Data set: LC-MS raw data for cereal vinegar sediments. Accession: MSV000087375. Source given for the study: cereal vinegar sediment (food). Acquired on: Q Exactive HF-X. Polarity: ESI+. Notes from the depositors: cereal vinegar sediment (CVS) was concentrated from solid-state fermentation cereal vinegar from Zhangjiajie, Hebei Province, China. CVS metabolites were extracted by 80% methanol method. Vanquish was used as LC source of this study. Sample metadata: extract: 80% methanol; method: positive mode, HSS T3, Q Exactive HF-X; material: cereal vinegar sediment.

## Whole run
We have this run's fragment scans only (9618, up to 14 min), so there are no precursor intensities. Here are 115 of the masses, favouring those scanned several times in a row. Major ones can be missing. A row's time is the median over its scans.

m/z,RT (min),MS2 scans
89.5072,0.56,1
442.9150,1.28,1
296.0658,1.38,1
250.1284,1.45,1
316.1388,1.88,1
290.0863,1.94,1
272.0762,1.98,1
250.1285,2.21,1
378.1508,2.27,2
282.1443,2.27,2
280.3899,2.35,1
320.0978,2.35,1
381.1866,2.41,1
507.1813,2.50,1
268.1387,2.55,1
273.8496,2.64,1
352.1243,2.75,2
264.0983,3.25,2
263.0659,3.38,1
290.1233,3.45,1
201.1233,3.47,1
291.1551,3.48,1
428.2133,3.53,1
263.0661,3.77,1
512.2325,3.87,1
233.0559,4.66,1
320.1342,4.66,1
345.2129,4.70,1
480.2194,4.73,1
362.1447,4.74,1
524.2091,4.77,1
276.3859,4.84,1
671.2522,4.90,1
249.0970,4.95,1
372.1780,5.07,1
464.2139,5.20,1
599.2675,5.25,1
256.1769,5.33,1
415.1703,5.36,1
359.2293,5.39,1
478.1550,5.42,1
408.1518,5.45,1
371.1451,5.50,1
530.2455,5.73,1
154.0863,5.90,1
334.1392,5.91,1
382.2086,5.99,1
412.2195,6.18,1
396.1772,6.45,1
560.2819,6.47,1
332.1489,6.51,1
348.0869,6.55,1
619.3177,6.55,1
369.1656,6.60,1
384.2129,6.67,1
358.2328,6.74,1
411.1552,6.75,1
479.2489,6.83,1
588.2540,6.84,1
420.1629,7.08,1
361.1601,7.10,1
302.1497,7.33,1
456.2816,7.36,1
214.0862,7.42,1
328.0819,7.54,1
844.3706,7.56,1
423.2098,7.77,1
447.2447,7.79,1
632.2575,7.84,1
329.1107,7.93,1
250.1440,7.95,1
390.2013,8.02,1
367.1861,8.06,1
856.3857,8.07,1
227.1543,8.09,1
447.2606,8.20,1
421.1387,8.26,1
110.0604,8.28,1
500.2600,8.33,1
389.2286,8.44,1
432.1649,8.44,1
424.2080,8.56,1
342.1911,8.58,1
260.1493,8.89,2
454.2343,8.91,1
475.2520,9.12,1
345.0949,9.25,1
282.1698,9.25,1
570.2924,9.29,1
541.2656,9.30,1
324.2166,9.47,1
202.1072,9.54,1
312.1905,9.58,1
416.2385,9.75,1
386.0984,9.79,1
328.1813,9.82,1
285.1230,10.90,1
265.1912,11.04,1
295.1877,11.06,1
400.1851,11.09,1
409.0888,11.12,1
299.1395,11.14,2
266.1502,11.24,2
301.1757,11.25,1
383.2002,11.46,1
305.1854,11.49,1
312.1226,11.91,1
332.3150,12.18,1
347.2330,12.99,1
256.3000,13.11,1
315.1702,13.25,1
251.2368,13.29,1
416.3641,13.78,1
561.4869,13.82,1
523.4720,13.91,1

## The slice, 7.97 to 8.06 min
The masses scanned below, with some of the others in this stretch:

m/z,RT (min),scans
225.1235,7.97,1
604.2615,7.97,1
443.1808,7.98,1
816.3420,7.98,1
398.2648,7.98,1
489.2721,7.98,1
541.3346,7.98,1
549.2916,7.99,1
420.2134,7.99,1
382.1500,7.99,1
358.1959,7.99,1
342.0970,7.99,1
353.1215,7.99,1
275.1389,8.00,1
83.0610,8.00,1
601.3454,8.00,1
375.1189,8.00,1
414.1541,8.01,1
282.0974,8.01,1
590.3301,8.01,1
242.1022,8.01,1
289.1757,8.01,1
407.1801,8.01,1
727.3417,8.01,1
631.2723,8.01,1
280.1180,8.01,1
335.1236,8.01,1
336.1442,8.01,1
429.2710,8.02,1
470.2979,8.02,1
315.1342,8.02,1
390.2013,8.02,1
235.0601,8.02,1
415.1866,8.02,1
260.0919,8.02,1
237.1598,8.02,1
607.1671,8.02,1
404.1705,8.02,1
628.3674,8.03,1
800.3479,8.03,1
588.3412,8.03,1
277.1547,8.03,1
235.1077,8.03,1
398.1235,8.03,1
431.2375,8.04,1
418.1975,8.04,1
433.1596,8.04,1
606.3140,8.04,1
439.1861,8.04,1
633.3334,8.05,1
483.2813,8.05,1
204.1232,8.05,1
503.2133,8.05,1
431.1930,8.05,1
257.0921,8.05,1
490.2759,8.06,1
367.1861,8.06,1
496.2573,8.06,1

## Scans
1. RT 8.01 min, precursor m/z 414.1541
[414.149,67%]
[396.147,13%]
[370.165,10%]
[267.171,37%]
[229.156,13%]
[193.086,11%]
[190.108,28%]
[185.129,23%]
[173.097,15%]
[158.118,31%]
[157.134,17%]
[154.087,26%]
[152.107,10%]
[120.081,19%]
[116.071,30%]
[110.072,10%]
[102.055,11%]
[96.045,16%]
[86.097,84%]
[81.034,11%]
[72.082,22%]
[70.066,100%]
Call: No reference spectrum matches. Formula: undetermined. Small ions: 158.118 C8H16NO2+, 157.134 C8H17N2O+, 120.081 C8H10N+, 116.071 C5H10NO2+, 110.072 C5H8N3+, 102.055 C4H8NO2+, 96.045 C5H6NO+, 86.097 C5H12N+, 81.034 C5H5O+, 72.082 C4H10N+, 70.066 C4H8N+. Commonly read as 120.081 (phenylalanine immonium), 86.097 (leucine or isoleucine immonium), 70.066 (proline immonium), though other structures fit.

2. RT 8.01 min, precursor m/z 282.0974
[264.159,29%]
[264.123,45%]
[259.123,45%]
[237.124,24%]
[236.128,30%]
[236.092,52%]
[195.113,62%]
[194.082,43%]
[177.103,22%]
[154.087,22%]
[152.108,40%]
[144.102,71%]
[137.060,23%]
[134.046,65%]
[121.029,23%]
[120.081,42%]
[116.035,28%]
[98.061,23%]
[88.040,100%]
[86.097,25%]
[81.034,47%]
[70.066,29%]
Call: C13H16NO6+; most likely C13H15NO6 as [M+H]+. No structure assigned. Confidence 0.98.
Peaks:
236.092 C12H14NO4+ loss of CH2O2
194.082 C10H12NO3+ loss of C3H4O3
154.087 C8H12NO2+ loss of C5H4O4
152.108 C9H14NO+ loss of C4H2O5
137.060 C8H9O2+ loss of C5H7NO4
134.046 C4H8NO4+ loss of C9H8O2
121.029 C7H5O2+ loss of C6H11NO4
120.081 C8H10N+ loss of C5H6O6
116.035 C4H6NO3+ loss of C9H10O3
98.061 C5H8NO+ loss of C8H8O5
88.040 C3H6NO2+ loss of C10H10O4
86.097 C5H12N+ loss of C8H4O6
81.034 C5H5O+
70.066 C4H8N+

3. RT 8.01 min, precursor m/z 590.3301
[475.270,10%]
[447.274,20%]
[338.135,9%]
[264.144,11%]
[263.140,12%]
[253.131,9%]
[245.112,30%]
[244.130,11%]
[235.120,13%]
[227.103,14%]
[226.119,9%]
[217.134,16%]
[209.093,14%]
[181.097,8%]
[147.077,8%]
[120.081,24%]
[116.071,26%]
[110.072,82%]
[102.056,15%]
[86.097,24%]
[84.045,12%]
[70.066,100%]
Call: Tentative composition C28H44N7O7+. Confidence 0.57.
Peaks:
264.144 C7H18N7O4+
263.140 C14H19N2O3+
253.131 C11H17N4O3+
245.112 C8H15N5O4+•
244.130 C10H18N3O4+
235.120 C11H15N4O2+
227.103 C10H15N2O4+
226.119 C10H16N3O3+
217.134 C13H17N2O+
209.093 C10H13N2O3+
181.097 C9H13N2O2+
147.077 C5H11N2O3+
120.081 C8H10N+
116.071 C5H10NO2+
110.072 C5H8N3+
102.056 C4H8NO2+
86.097 C5H12N+
84.045 C4H6NO+
70.066 C4H8N+

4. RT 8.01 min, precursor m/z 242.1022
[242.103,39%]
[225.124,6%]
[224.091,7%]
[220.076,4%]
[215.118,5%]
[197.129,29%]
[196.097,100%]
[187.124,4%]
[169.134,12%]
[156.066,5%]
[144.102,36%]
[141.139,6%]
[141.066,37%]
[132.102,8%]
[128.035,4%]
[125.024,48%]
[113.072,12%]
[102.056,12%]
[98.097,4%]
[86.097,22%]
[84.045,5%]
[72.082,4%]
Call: C11H16NO5+; most likely C11H15NO5 as [M+H]+. No structure assigned. Confidence 0.99.
Peaks:
242.103 C11H16NO5+ (precursor)
196.097 C10H14NO3+ loss of CH2O2
156.066 C7H10NO3+ loss of C4H6O2
144.102 C7H14NO2+ loss of C4H2O3
128.035 C5H6NO3+ loss of C6H10O2
125.024 C6H5O3+ loss of C5H11NO2
102.056 C4H8NO2+ loss of C7H8O3
98.097 C6H12N+ loss of C5H4O5
86.097 C5H12N+ loss of C6H4O5
84.045 C4H6NO+ loss of C7H10O4
72.082 C4H10N+ loss of C7H6O5

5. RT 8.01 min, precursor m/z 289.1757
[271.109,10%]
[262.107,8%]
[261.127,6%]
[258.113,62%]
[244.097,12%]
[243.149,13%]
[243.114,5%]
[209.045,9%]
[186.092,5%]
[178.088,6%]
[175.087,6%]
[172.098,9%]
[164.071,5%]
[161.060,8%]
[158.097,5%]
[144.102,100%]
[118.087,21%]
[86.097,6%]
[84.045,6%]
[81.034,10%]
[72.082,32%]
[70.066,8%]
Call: C13H25N2O5+; most likely C13H24N2O5 as [M+H]+. No structure assigned. Confidence 0.97.
Peaks:
186.092 C12H12NO+
178.088 C10H12NO2+
175.087 C10H11N2O+
172.098 C8H14NO3+ loss of C5H11NO2
161.060 C10H9O2+
158.097 C11H12N+
144.102 C7H14NO2+ loss of C6H11NO3
118.087 C5H12NO2+ loss of C8H13NO3
86.097 C5H12N+
84.045 C4H6NO+
81.034 C5H5O+
72.082 C4H10N+
70.066 C4H8N+

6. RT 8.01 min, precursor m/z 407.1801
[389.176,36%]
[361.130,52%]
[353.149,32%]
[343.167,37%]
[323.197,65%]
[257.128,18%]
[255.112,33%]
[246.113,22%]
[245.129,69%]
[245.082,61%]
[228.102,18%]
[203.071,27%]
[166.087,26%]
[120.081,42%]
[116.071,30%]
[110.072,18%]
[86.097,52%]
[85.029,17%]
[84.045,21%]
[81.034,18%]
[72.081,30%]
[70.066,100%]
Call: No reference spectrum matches. Tentative formulas, best first: C20H27N2O7+, score 0.29. Precursor loses CH2O2 + H2O to 343.167, C6H10O5 to 245.129. Small ions: 120.081 C8H10N+, 116.071 C5H10NO2+, 110.072 C5H8N3+, 86.097 C5H12N+, 85.029 C4H5O2+, 84.045 C4H6NO+, 81.034 C5H5O+, 72.081 C4H10N+, 70.066 C4H8N+. Commonly read as 120.081 (phenylalanine immonium), 110.072 (histidine immonium), 86.097 (leucine or isoleucine immonium), though other structures fit.

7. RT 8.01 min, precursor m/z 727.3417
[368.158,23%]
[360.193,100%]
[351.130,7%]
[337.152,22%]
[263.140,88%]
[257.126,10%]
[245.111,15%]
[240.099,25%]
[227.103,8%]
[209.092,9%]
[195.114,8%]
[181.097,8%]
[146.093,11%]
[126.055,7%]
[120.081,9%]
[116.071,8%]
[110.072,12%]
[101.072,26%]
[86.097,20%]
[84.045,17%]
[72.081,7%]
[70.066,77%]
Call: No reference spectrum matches. Formula: undetermined. Small ions: 146.093 C5H12N3O2+, 120.081 C8H10N+, 116.071 C5H10NO2+, 110.072 C5H8N3+, 101.072 C4H9N2O+, 86.097 C5H12N+, 84.045 C4H6NO+, 72.081 C4H10N+, 70.066 C4H8N+. Commonly read as 86.097 (leucine or isoleucine immonium), 84.045 (glutamate or glutamine fragment), 70.066 (proline immonium), though other structures fit.

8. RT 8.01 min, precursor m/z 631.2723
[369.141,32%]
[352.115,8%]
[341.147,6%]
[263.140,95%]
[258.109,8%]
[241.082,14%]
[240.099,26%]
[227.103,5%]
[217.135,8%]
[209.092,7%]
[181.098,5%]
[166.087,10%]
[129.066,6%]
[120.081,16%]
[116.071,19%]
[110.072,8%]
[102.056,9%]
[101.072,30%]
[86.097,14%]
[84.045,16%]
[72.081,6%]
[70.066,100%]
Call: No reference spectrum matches. Formula: undetermined. Small ions: 166.087 C9H12NO2+, 129.066 C5H9N2O2+, 120.081 C8H10N+, 116.071 C5H10NO2+, 110.072 C5H8N3+, 102.056 C4H8NO2+, 101.072 C4H9N2O+, 86.097 C5H12N+, 84.045 C4H6NO+, 72.081 C4H10N+, 70.066 C4H8N+. Commonly read as 120.081 (phenylalanine immonium), 84.045 (glutamate or glutamine fragment), 70.066 (proline immonium), though other structures fit.

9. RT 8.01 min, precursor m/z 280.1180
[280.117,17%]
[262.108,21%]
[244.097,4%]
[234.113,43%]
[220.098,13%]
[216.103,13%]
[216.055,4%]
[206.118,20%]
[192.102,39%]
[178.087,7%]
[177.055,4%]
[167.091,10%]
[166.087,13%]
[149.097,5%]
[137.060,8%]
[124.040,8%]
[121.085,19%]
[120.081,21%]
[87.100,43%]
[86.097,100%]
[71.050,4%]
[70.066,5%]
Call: C14H18NO5+; most likely C14H17NO5 as [M+H]+. No structure assigned. Confidence 0.94.
Peaks:
280.117 C14H18NO5+ (precursor)
262.108 C14H16NO4+ loss of H2O
244.097 C14H14NO3+ loss of 2 H2O
234.113 C13H16NO3+ loss of CH2O2
220.098 C12H14NO3+ loss of C2H4O2
216.103 C13H14NO2+ loss of CH2O2 + H2O
206.118 C12H16NO2+ loss of C2H2O3
192.102 C11H14NO2+ loss of C3H4O3
178.087 C10H12NO2+ loss of C4H6O3
166.087 C9H12NO2+ loss of C5H6O3
149.097 C10H13O+ loss of C4H5NO4
137.060 C8H9O2+ loss of C6H9NO3
124.040 C6H6NO2+ loss of C8H12O3
120.081 C8H10N+ loss of C6H8O5
86.097 C5H12N+ loss of C9H6O5
70.066 C4H8N+

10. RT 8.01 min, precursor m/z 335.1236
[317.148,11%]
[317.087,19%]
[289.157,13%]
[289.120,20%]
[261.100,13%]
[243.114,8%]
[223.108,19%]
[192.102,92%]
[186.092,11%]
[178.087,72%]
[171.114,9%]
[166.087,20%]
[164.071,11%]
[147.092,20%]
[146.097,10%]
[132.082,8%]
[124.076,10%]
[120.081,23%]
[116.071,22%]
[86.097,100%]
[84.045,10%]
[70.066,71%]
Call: Tentative composition C16H19N2O6+. Confidence 0.72.
Peaks:
289.120 C15H17N2O4+ loss of CH2O2
243.114 C14H15N2O2+ loss of C2H4O4
223.108 C11H15N2O3+ loss of C5H4O3
192.102 C11H14NO2+ loss of C5H5NO4
186.092 C12H12NO+ loss of C4H7NO5
178.087 C10H12NO2+ loss of C6H7NO4
171.114 C8H15N2O2+ loss of C8H4O4
166.087 C9H12NO2+ loss of C7H7NO4
164.071 C9H10NO2+ loss of C7H9NO4
147.092 C9H11N2+ loss of C7H8O6
146.097 C10H12N+ loss of C6H7NO6
132.082 C9H10N+
124.076 C7H10NO+
120.081 C8H10N+
116.071 C5H10NO2+
86.097 C5H12N+
84.045 C4H6NO+
70.066 C4H8N+

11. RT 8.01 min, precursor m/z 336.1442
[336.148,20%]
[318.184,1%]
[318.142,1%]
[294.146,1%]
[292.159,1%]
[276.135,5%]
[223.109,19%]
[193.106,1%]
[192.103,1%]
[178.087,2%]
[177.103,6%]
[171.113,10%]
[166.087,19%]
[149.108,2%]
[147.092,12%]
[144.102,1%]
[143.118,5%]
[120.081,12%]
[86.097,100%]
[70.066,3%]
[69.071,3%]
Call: The ion is C17H22NO6+. This ion alone may not settle the call. Confidence 0.92.
Peaks:
336.148 C17H22NO6+ (precursor)
166.087 C9H12NO2+ loss of C8H10O4
120.081 C8H10N+
86.097 C5H12N+

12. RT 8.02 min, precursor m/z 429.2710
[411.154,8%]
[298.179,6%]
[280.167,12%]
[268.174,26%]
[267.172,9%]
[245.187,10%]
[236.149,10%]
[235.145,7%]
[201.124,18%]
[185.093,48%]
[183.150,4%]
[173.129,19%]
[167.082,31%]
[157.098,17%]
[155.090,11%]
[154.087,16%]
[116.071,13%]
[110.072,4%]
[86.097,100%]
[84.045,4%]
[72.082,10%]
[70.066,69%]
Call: C20H37N4O6+; most likely C20H36N4O6 as [M+H]+. No structure assigned. Confidence 0.91.
Peaks:
280.167 C14H22N3O3+ loss of C6H15NO3
267.172 C14H23N2O3+ loss of C6H14N2O3
245.187 C12H25N2O3+ loss of C8H12N2O3
235.145 C13H19N2O2+ loss of C7H18N2O4
201.124 C9H17N2O3+
185.093 C8H13N2O3+
183.150 C10H19N2O+
173.129 C8H17N2O2+
167.082 C8H11N2O2+
157.098 C7H13N2O2+
154.087 C8H12NO2+
116.071 C5H10NO2+
110.072 C5H8N3+
86.097 C5H12N+
72.082 C4H10N+
70.066 C4H8N+

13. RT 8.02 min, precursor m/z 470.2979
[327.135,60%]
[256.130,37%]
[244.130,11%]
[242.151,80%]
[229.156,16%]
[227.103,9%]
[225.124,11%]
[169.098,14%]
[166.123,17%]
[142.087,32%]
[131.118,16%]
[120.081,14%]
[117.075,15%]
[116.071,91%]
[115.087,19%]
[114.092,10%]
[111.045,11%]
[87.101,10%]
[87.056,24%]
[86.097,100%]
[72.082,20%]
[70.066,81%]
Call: Tentative composition C22H40N5O6+. This ion alone may not settle the call. Confidence 0.81.
Peaks:
256.130 C11H18N3O4+
244.130 C10H18N3O4+
242.151 C11H20N3O3+
229.156 C11H21N2O3+
227.103 C10H15N2O4+
225.124 C11H17N2O3+
169.098 C8H13N2O2+
166.123 C10H16NO+
142.087 C7H12NO2+
131.118 C6H15N2O+
120.081 C8H10N+
116.071 C5H10NO2+
115.087 C5H11N2O+
114.092 C6H12NO+
111.045 C6H7O2+
87.056 C3H7N2O+
86.097 C5H12N+
72.082 C4H10N+
70.066 C4H8N+

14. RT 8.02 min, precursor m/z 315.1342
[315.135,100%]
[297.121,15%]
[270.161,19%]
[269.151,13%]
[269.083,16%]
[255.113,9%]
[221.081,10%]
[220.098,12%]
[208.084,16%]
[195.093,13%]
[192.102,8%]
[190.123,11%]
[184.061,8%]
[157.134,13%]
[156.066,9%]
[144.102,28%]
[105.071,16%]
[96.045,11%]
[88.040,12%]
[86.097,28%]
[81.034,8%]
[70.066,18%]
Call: Tentative composition C17H19N2O4+. A better scan would help confirm this. Confidence 0.80.
Peaks:
315.135 C17H19N2O4+ (precursor)
269.083 C16H13O4+ loss of CH6N2
220.098 C12H14NO3+ loss of C5H5NO
195.093 C13H11N2+ loss of C4H8O4
192.102 C11H14NO2+ loss of C6H5NO2
190.123 C12H16NO+ loss of C5H3NO3
184.061 C8H10NO4+ loss of C9H9N
156.066 C7H10NO3+ loss of C10H9NO
144.102 C7H14NO2+ loss of C10H5NO2
105.071 C8H9+
96.045 C5H6NO+
88.040 C3H6NO2+
86.097 C5H12N+
81.034 C5H5O+
70.066 C4H8N+

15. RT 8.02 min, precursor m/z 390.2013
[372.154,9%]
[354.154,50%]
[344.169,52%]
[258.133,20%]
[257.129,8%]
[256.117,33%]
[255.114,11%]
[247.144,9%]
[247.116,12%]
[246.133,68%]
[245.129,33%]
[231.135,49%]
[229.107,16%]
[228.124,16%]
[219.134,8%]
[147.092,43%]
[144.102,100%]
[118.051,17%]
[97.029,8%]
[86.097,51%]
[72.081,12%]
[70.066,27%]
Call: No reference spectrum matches. Formula: undetermined. Small ions: 147.092 C9H11N2+, 144.102 C7H14NO2+, 118.051 C4H8NO3+, 97.029 C5H5O2+, 86.097 C5H12N+, 72.081 C4H10N+, 70.066 C4H8N+. Commonly read as 86.097 (leucine or isoleucine immonium), 70.066 (proline immonium), though other structures fit.

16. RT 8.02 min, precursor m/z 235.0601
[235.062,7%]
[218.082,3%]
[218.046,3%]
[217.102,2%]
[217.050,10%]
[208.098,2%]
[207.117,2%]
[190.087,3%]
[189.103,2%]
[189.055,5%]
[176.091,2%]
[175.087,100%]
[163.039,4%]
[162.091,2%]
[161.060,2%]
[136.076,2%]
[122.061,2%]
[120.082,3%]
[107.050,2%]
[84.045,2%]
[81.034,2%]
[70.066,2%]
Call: Tentative composition C12H11O5+. Much of the strong signal is not assigned to this ion.

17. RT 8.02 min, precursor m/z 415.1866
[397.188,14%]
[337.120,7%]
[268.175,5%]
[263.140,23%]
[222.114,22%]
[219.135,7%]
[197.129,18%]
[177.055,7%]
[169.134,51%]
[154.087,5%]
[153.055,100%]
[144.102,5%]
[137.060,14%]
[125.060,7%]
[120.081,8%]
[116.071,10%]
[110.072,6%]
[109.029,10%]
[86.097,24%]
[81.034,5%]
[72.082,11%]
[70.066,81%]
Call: C22H27N2O6+; most likely C22H26N2O6 as [M+H]+. No structure assigned. Confidence 0.81.
Peaks:
337.120 C19H17N2O4+
263.140 C14H19N2O3+ loss of C8H8O3
222.114 C12H16NO3+ loss of C10H11NO3
219.135 C9H19N2O4+ loss of C13H8O2
197.129 C10H17N2O2+
177.055 C10H9O3+
169.134 C9H17N2O+
154.087 C8H12NO2+
153.055 C8H9O3+
144.102 C7H14NO2+
137.060 C8H9O2+
125.060 C7H9O2+
120.081 C8H10N+
116.071 C5H10NO2+
109.029 C6H5O2+
86.097 C5H12N+
81.034 C5H5O+
72.082 C4H10N+
70.066 C4H8N+

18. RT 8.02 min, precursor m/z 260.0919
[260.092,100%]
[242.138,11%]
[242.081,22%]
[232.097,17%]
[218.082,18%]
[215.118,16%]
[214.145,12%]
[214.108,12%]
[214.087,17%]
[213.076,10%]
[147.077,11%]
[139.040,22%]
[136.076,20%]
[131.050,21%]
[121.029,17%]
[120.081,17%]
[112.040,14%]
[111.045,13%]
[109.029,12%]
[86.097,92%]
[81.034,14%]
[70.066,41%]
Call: The ion is C14H14NO4+. Confidence 0.97.
Peaks:
260.092 C14H14NO4+ (precursor)
232.097 C13H14NO3+ loss of CO
218.082 C12H12NO3+ loss of C2H2O
214.087 C13H12NO2+ loss of CH2O2
139.040 C7H7O3+ loss of C7H7NO
136.076 C8H10NO+ loss of C6H4O3
131.050 C9H7O+ loss of C5H7NO3
121.029 C7H5O2+ loss of C7H9NO2
120.081 C8H10N+ loss of C6H4O4
112.040 C5H6NO2+ loss of C9H8O2
111.045 C6H7O2+ loss of C8H7NO2
109.029 C6H5O2+ loss of C8H9NO2
81.034 C5H5O+ loss of C9H9NO3
70.066 C4H8N+ loss of C10H6O4

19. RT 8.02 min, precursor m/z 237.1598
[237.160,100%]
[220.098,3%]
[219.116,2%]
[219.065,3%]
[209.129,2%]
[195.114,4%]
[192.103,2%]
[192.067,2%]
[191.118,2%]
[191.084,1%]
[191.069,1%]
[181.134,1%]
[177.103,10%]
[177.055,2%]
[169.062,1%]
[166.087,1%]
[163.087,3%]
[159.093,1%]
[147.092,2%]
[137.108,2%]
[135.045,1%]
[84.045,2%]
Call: Tentative composition C13H21N2O2+. Confidence 0.84.
Peaks:
237.160 C13H21N2O2+ (precursor)
209.129 C11H17N2O2+ loss of C2H4
195.114 C10H15N2O2+ loss of C3H6
192.103 C11H14NO2+ loss of C2H7N
191.118 C11H15N2O+ loss of C2H6O
181.134 C10H17N2O+ loss of C3H4O
177.103 C10H13N2O+ loss of C3H8O
166.087 C9H12NO2+ loss of C4H9N
163.087 C9H11N2O+ loss of C4H10O
159.093 C10H11N2+
147.092 C9H11N2+ loss of C4H10O2
137.108 C8H13N2+ loss of C5H8O2
135.045 C8H7O2+ loss of C5H14N2
84.045 C4H6NO+ loss of C9H15NO

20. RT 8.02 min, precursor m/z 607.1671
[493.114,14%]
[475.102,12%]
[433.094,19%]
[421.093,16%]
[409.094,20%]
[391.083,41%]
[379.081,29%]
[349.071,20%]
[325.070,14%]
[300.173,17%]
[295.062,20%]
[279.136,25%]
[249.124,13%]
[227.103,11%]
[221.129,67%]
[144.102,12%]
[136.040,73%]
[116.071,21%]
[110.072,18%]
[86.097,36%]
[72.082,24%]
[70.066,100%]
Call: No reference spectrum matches. Formula: undetermined. Small ions: 116.071 C5H10NO2+, 110.072 C5H8N3+, 86.097 C5H12N+, 72.082 C4H10N+, 70.066 C4H8N+. Commonly read as 110.072 (histidine immonium), 86.097 (leucine or isoleucine immonium), 70.066 (proline immonium), though other structures fit.

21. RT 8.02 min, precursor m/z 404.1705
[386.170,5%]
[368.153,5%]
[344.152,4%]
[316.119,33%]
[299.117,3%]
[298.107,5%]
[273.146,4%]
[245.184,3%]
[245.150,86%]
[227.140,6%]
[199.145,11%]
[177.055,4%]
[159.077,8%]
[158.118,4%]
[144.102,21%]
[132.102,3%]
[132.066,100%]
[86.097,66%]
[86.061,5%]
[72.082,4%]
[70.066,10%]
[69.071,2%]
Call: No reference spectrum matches. Formula: undetermined. Small ions: 159.077 C6H11N2O3+, 144.102 C7H14NO2+, 132.066 C5H10NO3+, 86.097 C5H12N+, 70.066 C4H8N+. Commonly read as 86.097 (leucine or isoleucine immonium), though other structures fit.

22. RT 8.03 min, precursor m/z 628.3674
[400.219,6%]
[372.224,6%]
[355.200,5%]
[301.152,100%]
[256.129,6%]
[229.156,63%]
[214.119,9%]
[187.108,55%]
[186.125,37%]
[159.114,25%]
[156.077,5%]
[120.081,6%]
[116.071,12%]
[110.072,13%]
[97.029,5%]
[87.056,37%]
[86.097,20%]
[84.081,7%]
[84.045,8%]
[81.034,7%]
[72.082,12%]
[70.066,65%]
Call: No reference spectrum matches. Formula: undetermined. Small ions: 159.114 C7H15N2O2+, 156.077 C6H10N3O2+, 120.081 C8H10N+, 116.071 C5H10NO2+, 97.029 C5H5O2+, 87.056 C3H7N2O+, 86.097 C5H12N+, 84.081 C5H10N+, 84.045 C4H6NO+, 81.034 C5H5O+, 72.082 C4H10N+, 70.066 C4H8N+. Commonly read as 86.097 (leucine or isoleucine immonium), 70.066 (proline immonium), though other structures fit.

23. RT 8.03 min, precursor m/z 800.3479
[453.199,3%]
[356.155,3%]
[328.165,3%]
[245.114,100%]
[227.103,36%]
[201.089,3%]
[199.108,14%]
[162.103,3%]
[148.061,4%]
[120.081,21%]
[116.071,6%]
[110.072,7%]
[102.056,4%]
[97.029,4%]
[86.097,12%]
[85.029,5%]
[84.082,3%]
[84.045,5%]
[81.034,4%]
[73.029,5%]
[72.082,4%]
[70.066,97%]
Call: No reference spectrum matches. Formula: undetermined. Small ions: 120.081 C8H10N+, 116.071 C5H10NO2+, 110.072 C5H8N3+, 86.097 C5H12N+, 85.029 C4H5O2+, 70.066 C4H8N+. Commonly read as 120.081 (phenylalanine immonium), 70.066 (proline immonium), though other structures fit.

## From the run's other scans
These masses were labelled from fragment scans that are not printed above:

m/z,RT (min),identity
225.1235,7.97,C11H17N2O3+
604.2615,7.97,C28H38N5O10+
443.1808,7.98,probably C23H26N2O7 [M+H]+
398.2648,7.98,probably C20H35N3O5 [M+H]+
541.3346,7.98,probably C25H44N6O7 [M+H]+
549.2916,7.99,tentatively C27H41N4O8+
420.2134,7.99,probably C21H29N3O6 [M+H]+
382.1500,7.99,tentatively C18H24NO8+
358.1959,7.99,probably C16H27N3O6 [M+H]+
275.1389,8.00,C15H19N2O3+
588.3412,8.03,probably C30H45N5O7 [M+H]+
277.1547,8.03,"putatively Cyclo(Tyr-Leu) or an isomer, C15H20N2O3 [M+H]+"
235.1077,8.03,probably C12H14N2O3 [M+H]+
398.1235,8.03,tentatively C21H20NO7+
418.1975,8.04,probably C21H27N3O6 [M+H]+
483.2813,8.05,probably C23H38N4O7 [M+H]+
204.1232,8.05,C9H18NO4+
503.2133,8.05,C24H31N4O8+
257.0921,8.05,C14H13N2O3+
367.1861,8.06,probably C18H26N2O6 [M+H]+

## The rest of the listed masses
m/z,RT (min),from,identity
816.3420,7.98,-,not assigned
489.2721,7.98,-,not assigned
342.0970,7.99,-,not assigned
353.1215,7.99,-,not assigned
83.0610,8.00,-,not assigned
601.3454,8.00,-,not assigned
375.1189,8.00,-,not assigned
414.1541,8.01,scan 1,not assigned
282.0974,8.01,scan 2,probably C13H15NO6 [M+H]+
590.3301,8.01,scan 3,tentatively C28H44N7O7+
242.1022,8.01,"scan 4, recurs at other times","probably C11H15NO5 [M+H]+ (perhaps background, or a peak's tail)"
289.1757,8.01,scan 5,probably C13H24N2O5 [M+H]+
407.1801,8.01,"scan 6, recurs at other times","not assigned (perhaps background, or a peak's tail)"
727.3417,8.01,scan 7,not assigned
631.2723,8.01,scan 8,not assigned
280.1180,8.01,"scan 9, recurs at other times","probably C14H17NO5 [M+H]+ (perhaps background, or a peak's tail)"
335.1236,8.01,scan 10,tentatively C16H19N2O6+
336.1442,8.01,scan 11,probably C17H22NO6+
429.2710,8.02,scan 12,probably C20H36N4O6 [M+H]+
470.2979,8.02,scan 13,tentatively C22H40N5O6+
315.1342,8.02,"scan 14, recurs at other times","tentatively C17H19N2O4+ (perhaps background, or a peak's tail)"
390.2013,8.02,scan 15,not assigned
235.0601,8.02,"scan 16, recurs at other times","tentatively C12H11O5+ (the spectrum may be mixed) (perhaps background, or a peak's tail)"
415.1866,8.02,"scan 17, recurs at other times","probably C22H26N2O6 [M+H]+ (perhaps background, or a peak's tail)"
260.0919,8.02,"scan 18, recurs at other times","C14H14NO4+ (perhaps background, or a peak's tail)"
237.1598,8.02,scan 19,tentatively C13H21N2O2+
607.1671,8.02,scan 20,not assigned
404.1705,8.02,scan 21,not assigned
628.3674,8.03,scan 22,not assigned
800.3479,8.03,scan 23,not assigned
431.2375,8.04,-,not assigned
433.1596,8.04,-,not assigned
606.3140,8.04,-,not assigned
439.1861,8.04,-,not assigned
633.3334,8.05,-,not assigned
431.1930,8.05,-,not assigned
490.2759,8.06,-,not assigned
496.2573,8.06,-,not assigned